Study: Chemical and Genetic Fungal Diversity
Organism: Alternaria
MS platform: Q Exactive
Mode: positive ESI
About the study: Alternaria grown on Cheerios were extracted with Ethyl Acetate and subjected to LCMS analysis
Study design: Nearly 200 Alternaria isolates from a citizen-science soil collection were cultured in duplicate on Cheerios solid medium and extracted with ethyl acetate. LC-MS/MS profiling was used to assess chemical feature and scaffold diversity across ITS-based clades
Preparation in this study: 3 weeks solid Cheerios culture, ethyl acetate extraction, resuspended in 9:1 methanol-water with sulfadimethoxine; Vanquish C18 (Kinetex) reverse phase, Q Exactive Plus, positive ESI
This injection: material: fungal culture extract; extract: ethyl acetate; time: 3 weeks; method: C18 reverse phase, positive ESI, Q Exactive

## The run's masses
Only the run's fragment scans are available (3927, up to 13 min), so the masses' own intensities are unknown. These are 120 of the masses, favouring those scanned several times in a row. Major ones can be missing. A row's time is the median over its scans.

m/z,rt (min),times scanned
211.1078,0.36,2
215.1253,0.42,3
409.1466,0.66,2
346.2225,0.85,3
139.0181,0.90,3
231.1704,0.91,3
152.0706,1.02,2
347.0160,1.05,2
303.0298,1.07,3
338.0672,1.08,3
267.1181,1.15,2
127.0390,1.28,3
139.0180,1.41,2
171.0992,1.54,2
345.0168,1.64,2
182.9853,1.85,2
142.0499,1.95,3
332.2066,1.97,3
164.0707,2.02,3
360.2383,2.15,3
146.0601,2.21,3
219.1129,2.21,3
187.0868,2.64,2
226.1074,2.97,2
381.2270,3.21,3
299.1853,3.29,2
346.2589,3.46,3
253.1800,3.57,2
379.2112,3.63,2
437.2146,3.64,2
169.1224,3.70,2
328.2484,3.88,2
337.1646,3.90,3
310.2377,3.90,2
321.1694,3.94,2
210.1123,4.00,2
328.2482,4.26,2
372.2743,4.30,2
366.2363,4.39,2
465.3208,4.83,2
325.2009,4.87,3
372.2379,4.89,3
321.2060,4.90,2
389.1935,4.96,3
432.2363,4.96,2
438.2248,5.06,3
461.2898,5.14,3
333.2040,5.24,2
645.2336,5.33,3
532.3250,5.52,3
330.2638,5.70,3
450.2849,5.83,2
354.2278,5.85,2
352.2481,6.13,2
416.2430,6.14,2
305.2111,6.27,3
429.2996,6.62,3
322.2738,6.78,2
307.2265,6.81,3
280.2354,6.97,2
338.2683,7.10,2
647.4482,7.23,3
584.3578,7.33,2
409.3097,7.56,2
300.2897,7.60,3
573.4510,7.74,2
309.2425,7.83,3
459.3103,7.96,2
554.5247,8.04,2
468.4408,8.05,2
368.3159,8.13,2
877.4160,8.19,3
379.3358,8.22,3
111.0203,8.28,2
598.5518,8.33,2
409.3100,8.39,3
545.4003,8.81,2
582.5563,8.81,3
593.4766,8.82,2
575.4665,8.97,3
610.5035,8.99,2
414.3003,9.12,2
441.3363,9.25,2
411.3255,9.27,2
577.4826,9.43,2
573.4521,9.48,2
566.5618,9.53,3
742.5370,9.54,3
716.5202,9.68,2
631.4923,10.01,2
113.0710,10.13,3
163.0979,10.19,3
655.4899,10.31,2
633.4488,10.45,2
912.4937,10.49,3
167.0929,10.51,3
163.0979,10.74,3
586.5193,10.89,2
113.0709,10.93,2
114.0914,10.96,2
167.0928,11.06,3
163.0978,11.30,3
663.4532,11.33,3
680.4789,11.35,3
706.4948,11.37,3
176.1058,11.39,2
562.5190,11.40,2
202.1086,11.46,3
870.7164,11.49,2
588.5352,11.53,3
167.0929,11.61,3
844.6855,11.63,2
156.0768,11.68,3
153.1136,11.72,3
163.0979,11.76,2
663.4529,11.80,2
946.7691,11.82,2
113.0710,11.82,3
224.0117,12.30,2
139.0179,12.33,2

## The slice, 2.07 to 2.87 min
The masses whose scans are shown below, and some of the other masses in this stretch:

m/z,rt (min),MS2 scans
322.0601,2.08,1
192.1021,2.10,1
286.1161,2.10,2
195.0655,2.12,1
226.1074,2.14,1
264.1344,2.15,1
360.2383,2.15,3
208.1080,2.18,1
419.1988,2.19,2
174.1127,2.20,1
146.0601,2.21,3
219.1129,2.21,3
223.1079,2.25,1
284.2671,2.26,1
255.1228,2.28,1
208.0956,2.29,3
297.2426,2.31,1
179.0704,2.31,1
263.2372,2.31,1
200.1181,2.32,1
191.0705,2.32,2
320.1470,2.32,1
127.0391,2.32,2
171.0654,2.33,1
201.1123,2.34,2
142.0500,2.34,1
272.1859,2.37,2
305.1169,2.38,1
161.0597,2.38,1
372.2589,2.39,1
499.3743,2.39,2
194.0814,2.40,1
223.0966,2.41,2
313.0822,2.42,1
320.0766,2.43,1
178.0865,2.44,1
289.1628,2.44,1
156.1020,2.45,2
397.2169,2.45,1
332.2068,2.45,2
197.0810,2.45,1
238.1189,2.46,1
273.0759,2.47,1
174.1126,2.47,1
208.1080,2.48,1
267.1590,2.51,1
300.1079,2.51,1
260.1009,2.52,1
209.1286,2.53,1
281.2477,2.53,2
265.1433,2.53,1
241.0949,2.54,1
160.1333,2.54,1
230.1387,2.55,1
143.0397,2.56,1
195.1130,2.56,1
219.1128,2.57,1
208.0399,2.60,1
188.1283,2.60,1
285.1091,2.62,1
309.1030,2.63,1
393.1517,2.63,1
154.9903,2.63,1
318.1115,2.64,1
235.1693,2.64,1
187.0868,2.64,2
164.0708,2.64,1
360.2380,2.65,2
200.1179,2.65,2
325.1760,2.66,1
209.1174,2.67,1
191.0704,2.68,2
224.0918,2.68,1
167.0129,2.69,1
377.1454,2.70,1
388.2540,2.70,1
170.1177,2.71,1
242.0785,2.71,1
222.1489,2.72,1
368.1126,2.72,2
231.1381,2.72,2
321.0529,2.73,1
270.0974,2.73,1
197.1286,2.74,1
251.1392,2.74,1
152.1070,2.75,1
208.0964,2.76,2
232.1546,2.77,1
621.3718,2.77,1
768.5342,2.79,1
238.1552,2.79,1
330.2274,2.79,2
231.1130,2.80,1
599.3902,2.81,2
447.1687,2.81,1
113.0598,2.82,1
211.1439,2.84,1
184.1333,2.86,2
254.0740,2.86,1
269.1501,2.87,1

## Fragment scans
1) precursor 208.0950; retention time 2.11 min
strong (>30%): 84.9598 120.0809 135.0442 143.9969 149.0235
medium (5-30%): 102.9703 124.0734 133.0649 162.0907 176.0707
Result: Ion formula probably C9H15NNaO3+. Another ion of the same compound would help confirm this.

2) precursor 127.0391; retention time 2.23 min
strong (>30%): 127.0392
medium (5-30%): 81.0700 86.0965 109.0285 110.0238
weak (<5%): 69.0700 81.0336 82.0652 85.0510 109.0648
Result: Mass differences fit H2O to 109.0285, CH2O2 to 81.0336. By mass alone: 109.0285 C6H5O2+, 81.0336 C5H5O+.

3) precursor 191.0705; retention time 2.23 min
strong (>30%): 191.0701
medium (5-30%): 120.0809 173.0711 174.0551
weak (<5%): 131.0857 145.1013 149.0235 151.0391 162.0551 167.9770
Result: Mass differences fit C3H6 to 149.0235. By mass alone: 131.0857 C10H11+.

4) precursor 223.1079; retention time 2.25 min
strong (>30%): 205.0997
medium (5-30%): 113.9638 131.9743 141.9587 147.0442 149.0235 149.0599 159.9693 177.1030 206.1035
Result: Ion formula probably C11H15N2O3+. Another ion of the same compound would help confirm this.

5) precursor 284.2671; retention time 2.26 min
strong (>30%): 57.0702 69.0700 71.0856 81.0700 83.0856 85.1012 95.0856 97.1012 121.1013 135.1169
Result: By mass alone: 83.0856 C6H11+, 81.0700 C6H9+, 71.0856 C5H11+, 69.0700 C5H9+, 57.0702 C4H9+.

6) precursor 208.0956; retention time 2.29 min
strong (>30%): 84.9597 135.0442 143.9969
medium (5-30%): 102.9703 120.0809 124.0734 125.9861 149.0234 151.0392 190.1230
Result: By mass alone: 120.0809 C8H10N+.

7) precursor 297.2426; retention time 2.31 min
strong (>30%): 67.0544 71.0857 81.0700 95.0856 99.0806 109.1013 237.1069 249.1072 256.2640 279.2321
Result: Mass differences fit H2O to 279.2321. By mass alone: 109.1013 C8H13+, 99.0806 C6H11O+, 95.0856 C7H11+, 81.0700 C6H9+, 71.0857 C5H11+, 67.0544 C5H7+.

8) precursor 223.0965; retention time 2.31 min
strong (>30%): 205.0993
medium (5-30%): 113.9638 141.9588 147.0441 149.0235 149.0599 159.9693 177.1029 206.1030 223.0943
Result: The ion is C12H15O4+. This scan alone may not settle the call. Much of the strong signal is not assigned to this ion.

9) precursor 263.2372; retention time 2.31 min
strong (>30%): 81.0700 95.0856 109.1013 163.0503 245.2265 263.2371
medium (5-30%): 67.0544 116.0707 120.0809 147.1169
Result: Mass differences fit H2O to 245.2265. By mass alone: 109.1013 C8H13+, 95.0856 C7H11+, 81.0700 C6H9+, 67.0544 C5H7+.

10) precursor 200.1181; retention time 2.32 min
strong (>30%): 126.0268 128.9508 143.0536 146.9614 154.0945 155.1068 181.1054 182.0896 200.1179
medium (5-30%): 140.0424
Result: No annotation.

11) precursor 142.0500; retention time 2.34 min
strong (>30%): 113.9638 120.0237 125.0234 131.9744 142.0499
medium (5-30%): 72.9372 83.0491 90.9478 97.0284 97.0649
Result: The ion is C6H8NO3+. This scan alone may not settle the call.

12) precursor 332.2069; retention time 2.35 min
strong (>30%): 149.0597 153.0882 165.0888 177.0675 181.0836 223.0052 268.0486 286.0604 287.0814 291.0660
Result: Ion formula probably C16H30NO6+. This scan alone may not settle the call. Much of the strong signal is not assigned to this ion.

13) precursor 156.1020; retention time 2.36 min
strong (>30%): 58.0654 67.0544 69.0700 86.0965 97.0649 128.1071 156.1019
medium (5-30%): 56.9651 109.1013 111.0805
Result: [M+H]+ of C8H13NO2; a weak lead is Bemegride, CCC1(C)CC(=O)NC(=O)C1 or something close to it.
Structure candidates for C8H13NO2 [M+H]+, most likely first: Bemegride, CCC1(C)CC(=O)NC(=O)C1 0.34; 3,3-diethylpyrrolidine-2,5-dione, CCC1(CC)CC(=O)NC1=O 0.05; something else 0.61
Peak assignments: 58.0654 C3H8N+; 67.0544 C5H7+; 69.0700 C5H9+; 86.0965 C5H12N+; 97.0649 C6H9O+; 111.0805 C7H11O+; 128.1071 C7H14NO+; 156.1019 C8H14NO2+ precursor

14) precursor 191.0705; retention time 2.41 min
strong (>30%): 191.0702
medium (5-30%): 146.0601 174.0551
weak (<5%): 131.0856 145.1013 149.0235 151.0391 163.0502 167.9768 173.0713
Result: Ion formula probably C11H11O3+. May be an in-source fragment.

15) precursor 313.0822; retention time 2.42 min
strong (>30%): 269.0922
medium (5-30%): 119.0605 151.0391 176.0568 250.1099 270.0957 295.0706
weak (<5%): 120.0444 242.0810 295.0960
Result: Ion C16H13N2O5+, likely [M+H]+ of C16H12N2O5; structure open.
Peak assignments: 119.0605 C7H7N2+; 151.0391 C8H7O3+; 269.0922 C15H13N2O3+; 295.0706 C16H11N2O4+

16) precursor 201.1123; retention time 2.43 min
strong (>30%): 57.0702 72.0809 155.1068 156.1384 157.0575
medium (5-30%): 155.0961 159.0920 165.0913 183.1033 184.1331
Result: Ion formula probably C10H17O4+.

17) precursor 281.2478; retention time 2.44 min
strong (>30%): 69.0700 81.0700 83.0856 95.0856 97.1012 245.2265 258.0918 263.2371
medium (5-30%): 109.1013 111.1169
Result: The ion is C18H33O2+. Class: Fatty Acyls.
Peak assignments: 69.0700 C5H9+; 81.0700 C6H9+; 83.0856 C6H11+; 95.0856 C7H11+; 97.1012 C7H13+; 109.1013 C8H13+; 111.1169 C8H15+; 245.2265 C18H29+; 263.2371 C18H31O+

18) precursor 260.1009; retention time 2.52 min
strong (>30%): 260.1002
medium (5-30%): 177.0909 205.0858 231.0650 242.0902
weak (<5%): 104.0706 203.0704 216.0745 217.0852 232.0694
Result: Mass differences fit H2O to 242.0902. By mass alone: 104.0706 C4H10NO2+.

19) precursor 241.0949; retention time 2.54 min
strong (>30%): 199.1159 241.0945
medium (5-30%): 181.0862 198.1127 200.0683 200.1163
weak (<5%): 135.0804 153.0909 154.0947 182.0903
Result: The ion is C12H14N2NaO2+. Another ion of the same compound would help confirm this.

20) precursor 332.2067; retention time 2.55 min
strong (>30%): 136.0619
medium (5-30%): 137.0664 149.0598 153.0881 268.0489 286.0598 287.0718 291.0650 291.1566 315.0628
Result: Ion formula probably C16H30NO6+. This scan alone may not settle the call.

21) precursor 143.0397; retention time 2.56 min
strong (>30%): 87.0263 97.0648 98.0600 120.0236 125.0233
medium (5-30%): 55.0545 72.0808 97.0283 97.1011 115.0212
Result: By mass alone: 98.0600 C5H8NO+, 97.0648 C6H9O+.

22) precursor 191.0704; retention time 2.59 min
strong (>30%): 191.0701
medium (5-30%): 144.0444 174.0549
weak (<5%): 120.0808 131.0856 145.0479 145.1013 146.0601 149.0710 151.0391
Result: The ion is C11H11O3+. This scan alone may not settle the call.

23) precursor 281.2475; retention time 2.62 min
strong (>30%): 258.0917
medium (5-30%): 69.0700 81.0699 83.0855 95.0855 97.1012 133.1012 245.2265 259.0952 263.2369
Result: The ion is C18H33O2+. Much of the strong signal is not assigned to this ion.

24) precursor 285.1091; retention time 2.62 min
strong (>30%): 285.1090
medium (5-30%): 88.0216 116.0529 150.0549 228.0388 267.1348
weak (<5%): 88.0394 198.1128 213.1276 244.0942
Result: By mass alone: 88.0394 C3H6NO2+.

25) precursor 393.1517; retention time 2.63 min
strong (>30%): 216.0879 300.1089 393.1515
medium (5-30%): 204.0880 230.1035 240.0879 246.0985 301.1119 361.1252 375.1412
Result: Tentatively COC(=O)NC(C(=O)OC)C(O)Cc1c(C)nc2n(C)c3nc[nH]c3c(=O)n12 (C16H20N6O6, [M+H]+). Class: Carboxylic acids and derivatives.
Structure candidates for C16H20N6O6 [M+H]+, most likely first: COC(=O)NC(C(=O)OC)C(O)Cc1c(C)nc2n(C)c3nc[nH]c3c(=O)n12 0.67; COC(=O)NC(CC(O)c1c(C)nc2n(C)c3nc[nH]c3c(=O)n12)C(=O)OC (in silico) 0.03; something else 0.30
Peak assignments: 204.0880 C9H10N5O+; 216.0879 C10H10N5O+; 230.1035 C11H12N5O+; 240.0879 C12H10N5O+; 246.0985 C11H12N5O2+; 300.1089 C14H14N5O3+; 361.1252 C15H17N6O5+; 375.1412 C16H19N6O5+; 393.1515 C16H21N6O6+ precursor

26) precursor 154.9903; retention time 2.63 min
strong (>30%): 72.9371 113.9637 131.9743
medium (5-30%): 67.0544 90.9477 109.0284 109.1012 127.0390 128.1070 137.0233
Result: Reads as iron adduct ion (FeC4H7N2O+).

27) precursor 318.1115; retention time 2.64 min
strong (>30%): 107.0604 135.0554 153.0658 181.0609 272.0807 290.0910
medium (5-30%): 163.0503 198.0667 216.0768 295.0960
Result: By mass alone: 153.0658 C7H9N2O2+, 107.0604 C6H7N2+.

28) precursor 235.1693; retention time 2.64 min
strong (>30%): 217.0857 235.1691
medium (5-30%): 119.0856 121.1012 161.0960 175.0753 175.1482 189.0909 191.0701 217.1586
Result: The ion is C15H23O2+.
Structure candidates for C15H22O2 [M+H]+, most likely first: Valerenic acid, CC(=CC1CCC(C)C2CCC(C)=C12)C(=O)O 0.11; something else 0.89
Peak assignments: 119.0856 C9H11+; 161.0960 C11H13O+; 175.1482 C13H19+; 217.1586 C15H21O+; 235.1691 C15H23O2+ precursor

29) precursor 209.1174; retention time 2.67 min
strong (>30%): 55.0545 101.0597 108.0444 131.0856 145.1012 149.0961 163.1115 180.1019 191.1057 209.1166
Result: Mass differences fit H2O to 191.1057, CH2O2 to 163.1115, C2H4O2 to 149.0961, CH2O2 + H2O to 145.1012. By mass alone: 163.1115 C11H15O+, 149.0961 C10H13O+, 145.1012 C11H13+, 131.0856 C10H11+, 101.0597 C5H9O2+, 55.0545 C4H7+.

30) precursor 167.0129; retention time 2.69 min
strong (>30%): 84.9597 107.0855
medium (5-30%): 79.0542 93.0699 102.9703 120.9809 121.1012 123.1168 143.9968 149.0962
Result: Reads as calcium adduct ion (CaC5H7N2O2+). This scan alone may not settle the call.

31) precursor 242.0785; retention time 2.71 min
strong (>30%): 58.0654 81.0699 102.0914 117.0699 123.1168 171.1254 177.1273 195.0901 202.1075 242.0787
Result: By mass alone: 117.0699 C9H9+, 102.0914 C5H12NO+, 81.0699 C6H9+, 58.0654 C3H8N+.

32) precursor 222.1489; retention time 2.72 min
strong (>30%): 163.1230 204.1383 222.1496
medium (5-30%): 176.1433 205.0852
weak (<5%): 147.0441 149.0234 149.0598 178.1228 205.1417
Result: The ion is C13H20NO2+.
Peak assignments: 176.1433 C12H18N+; 204.1383 C13H18NO+; 222.1496 C13H20NO2+ precursor

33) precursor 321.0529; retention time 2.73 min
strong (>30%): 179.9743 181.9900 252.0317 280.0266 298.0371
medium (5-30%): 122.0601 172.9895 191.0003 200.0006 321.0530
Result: Reads as iron adduct ion (FeC13H17N2O4+).

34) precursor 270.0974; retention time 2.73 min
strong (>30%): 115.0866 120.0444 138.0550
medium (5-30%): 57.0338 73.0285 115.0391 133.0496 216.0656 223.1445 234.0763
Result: Ion C12H16NO6+, likely [M+H]+ of C12H15NO6; structure open. Class: Benzene and substituted derivatives.
Structure candidates for C12H15NO6 [M+H]+, most likely first: O=C(O)c1ccccc1NC1OC(CO)C(O)C1O 0.08; 2-[(3,4,5-trihydroxyoxan-2-yl)amino]benzoic acid, O=C(O)c1ccccc1NC1OCC(O)C(O)C1O 0.06; something else 0.86
Peak assignments: 57.0338 C3H5O+; 73.0285 C3H5O2+; 115.0391 C5H7O3+; 120.0444 C7H6NO+; 133.0496 C5H9O4+; 138.0550 C7H8NO2+; 216.0656 C12H10NO3+; 234.0763 C12H12NO4+

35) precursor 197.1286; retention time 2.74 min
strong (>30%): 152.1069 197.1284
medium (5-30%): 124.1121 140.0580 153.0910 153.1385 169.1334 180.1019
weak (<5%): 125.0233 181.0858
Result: The ion is C10H17N2O2+.
Peak assignments: 124.1121 C8H14N+; 140.0580 C6H8N2O2+•; 152.1069 C9H14NO+; 153.0910 C9H13O2+; 153.1385 C9H17N2+; 169.1334 C9H17N2O+; 180.1019 C10H14NO2+; 197.1284 C10H17N2O2+ precursor

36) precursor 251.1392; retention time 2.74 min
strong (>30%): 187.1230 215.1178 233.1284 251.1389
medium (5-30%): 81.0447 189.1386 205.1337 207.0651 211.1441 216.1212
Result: Ion C13H19N2O3+, likely [M+H]+ of C13H18N2O3; structure open.
Peak assignments: 81.0447 C4H5N2+; 187.1230 C12H15N2+; 189.1386 C12H17N2+; 205.1337 C12H17N2O+; 215.1178 C13H15N2O+; 233.1284 C13H17N2O2+; 251.1389 C13H19N2O3+ precursor

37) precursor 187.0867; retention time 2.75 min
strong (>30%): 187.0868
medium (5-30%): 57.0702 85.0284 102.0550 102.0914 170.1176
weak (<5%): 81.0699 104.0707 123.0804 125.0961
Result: Ion formula probably C11H11N2O+. Another ion of the same compound would help confirm this.

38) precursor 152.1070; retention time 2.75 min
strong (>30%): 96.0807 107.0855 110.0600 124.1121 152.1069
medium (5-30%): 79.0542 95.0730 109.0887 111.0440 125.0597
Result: The ion is C9H14NO+.
Peak assignments: 79.0542 C6H7+; 96.0807 C6H10N+; 107.0855 C8H11+; 110.0600 C6H8NO+; 124.1121 C8H14N+; 152.1069 C9H14NO+ precursor

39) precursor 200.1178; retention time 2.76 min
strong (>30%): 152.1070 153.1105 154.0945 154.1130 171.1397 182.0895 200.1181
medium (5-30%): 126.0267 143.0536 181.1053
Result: Mass differences fit CH2O2 to 154.1130.

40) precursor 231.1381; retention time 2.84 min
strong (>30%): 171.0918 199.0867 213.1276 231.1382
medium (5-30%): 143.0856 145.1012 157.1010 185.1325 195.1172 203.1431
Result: The ion is C15H19O2+.
Peak assignments: 143.0856 C11H11+; 145.1012 C11H13+; 157.1010 C12H13+; 185.1325 C14H17+; 195.1172 C15H15+; 203.1431 C14H19O+; 213.1276 C15H17O+; 231.1382 C15H19O2+ precursor

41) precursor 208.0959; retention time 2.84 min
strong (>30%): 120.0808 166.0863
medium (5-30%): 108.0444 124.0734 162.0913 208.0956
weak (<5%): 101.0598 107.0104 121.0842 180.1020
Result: Likely N-acetylphenylalanine, CC(=O)NC(Cc1ccccc1)C(=O)O (C11H13NO3, [M+H]+). Class: Carboxylic acids and derivatives.
Structure candidates for C11H13NO3 [M+H]+, most likely first: N-acetylphenylalanine, CC(=O)NC(Cc1ccccc1)C(=O)O 0.84; something else 0.16
Peak assignments: 108.0444 C6H6NO+; 120.0808 C8H10N+ phenylalanine immonium; 162.0913 C10H12NO+; 166.0863 C9H12NO2+; 208.0956 C11H14NO3+ precursor

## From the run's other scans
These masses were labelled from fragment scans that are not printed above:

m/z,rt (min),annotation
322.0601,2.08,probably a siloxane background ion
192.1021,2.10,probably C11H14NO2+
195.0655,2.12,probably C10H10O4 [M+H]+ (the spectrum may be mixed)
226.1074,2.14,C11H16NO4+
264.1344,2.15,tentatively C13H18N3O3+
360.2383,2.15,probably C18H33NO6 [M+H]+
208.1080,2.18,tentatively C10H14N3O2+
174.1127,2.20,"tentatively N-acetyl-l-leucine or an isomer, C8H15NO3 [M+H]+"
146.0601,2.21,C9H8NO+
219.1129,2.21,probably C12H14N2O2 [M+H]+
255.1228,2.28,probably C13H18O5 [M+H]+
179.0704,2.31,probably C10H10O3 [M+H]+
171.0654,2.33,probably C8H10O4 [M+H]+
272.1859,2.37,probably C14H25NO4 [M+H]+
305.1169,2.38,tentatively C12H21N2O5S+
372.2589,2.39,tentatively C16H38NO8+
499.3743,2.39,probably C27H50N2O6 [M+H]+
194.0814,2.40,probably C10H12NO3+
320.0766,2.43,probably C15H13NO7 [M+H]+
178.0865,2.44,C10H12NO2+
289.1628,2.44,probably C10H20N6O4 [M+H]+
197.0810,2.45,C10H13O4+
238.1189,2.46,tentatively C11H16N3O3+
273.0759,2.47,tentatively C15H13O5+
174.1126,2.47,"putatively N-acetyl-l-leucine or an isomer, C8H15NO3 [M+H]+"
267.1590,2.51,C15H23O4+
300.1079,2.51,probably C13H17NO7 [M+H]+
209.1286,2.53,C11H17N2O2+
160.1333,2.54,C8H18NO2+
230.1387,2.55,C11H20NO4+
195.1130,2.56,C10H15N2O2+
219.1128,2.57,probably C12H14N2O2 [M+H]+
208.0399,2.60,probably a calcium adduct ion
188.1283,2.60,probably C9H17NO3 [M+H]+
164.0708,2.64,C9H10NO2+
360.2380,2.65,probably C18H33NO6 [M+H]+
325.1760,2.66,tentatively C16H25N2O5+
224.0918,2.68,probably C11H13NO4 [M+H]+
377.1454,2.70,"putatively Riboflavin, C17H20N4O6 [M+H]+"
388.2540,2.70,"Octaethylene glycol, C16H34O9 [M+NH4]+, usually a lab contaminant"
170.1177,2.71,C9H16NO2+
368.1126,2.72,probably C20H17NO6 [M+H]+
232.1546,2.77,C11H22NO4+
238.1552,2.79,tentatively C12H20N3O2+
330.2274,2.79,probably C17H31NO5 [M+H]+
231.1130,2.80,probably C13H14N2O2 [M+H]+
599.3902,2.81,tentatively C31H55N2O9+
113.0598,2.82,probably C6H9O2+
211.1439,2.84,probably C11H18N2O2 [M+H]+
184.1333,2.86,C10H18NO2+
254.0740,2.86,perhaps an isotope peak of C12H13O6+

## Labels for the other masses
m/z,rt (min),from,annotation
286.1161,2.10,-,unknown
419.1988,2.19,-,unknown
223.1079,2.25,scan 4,tentatively C11H15N2O3+
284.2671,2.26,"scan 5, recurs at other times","unknown (perhaps background, or a peak's tail)"
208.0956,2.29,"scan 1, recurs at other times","tentatively C9H15NNaO3+ (perhaps background, or a peak's tail)"
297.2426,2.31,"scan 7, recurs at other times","unknown (perhaps background, or a peak's tail)"
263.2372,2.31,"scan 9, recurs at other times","unknown (perhaps background, or a peak's tail)"
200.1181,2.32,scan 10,unknown
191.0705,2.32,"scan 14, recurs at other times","tentatively C11H11O3+ (perhaps background, or a peak's tail)"
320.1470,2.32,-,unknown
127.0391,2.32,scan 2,unknown
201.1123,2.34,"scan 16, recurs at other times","tentatively C10H17O4+ (perhaps background, or a peak's tail)"
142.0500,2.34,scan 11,probably C6H8NO3+
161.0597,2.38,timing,probably [M+H-H2O]+ of the molecule that gives 179.0704 (C10H10O3)
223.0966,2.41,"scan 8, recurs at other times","probably C12H15O4+ (the spectrum may be mixed) (perhaps background, or a peak's tail)"
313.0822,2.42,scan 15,probably C16H12N2O5 [M+H]+
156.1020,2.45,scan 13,"tentatively Bemegride or an isomer, C8H13NO2 [M+H]+"
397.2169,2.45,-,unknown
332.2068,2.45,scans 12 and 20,tentatively C16H30NO6+ (the spectrum may be mixed)
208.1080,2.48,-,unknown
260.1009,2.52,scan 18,unknown
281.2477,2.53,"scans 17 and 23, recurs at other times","C18H33O2+ (perhaps background, or a peak's tail)"
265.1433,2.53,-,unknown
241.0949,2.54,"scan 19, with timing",probably [M+Na]+ of the molecule that gives 219.1128 (C12H14N2O2)
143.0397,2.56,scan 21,unknown
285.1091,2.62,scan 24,unknown
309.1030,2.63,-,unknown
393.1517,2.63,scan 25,"tentatively COC(=O)NC(C(=O)OC)C(O)Cc1c(C)nc2n(C)c3nc[nH]c3c(=O)n12, C16H20N6O6 [M+H]+"
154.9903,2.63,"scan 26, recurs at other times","probably an iron adduct ion (perhaps background, or a peak's tail)"
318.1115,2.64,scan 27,unknown
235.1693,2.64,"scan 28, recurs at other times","C15H23O2+ (perhaps background, or a peak's tail)"
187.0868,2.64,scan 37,tentatively C11H11N2O+
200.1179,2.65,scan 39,unknown
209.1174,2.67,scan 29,unknown
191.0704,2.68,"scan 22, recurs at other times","probably C11H11O3+ (perhaps background, or a peak's tail)"
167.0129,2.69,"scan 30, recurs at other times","probably a calcium adduct ion (perhaps background, or a peak's tail)"
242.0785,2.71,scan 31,unknown
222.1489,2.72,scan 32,C13H20NO2+
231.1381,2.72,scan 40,C15H19O2+
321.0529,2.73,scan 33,probably an iron adduct ion
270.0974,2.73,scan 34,probably C12H15NO6 [M+H]+
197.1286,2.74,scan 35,C10H17N2O2+
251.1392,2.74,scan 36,probably C13H18N2O3 [M+H]+
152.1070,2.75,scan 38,C9H14NO+
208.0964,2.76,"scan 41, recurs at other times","likely N-acetylphenylalanine, C11H13NO3 [M+H]+ (perhaps background, or a peak's tail)"
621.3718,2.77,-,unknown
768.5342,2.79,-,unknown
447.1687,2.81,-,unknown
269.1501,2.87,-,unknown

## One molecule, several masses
- At 2.31 min, 2 masses probably come from one molecule, C10H10O3: 179.0704 [M+H]+ and 161.0597 [M+H-H2O]+.
- At 2.57 min, 2 masses probably come from one molecule, C12H14N2O2: 219.1128 [M+H]+ and 241.0949 [M+Na]+.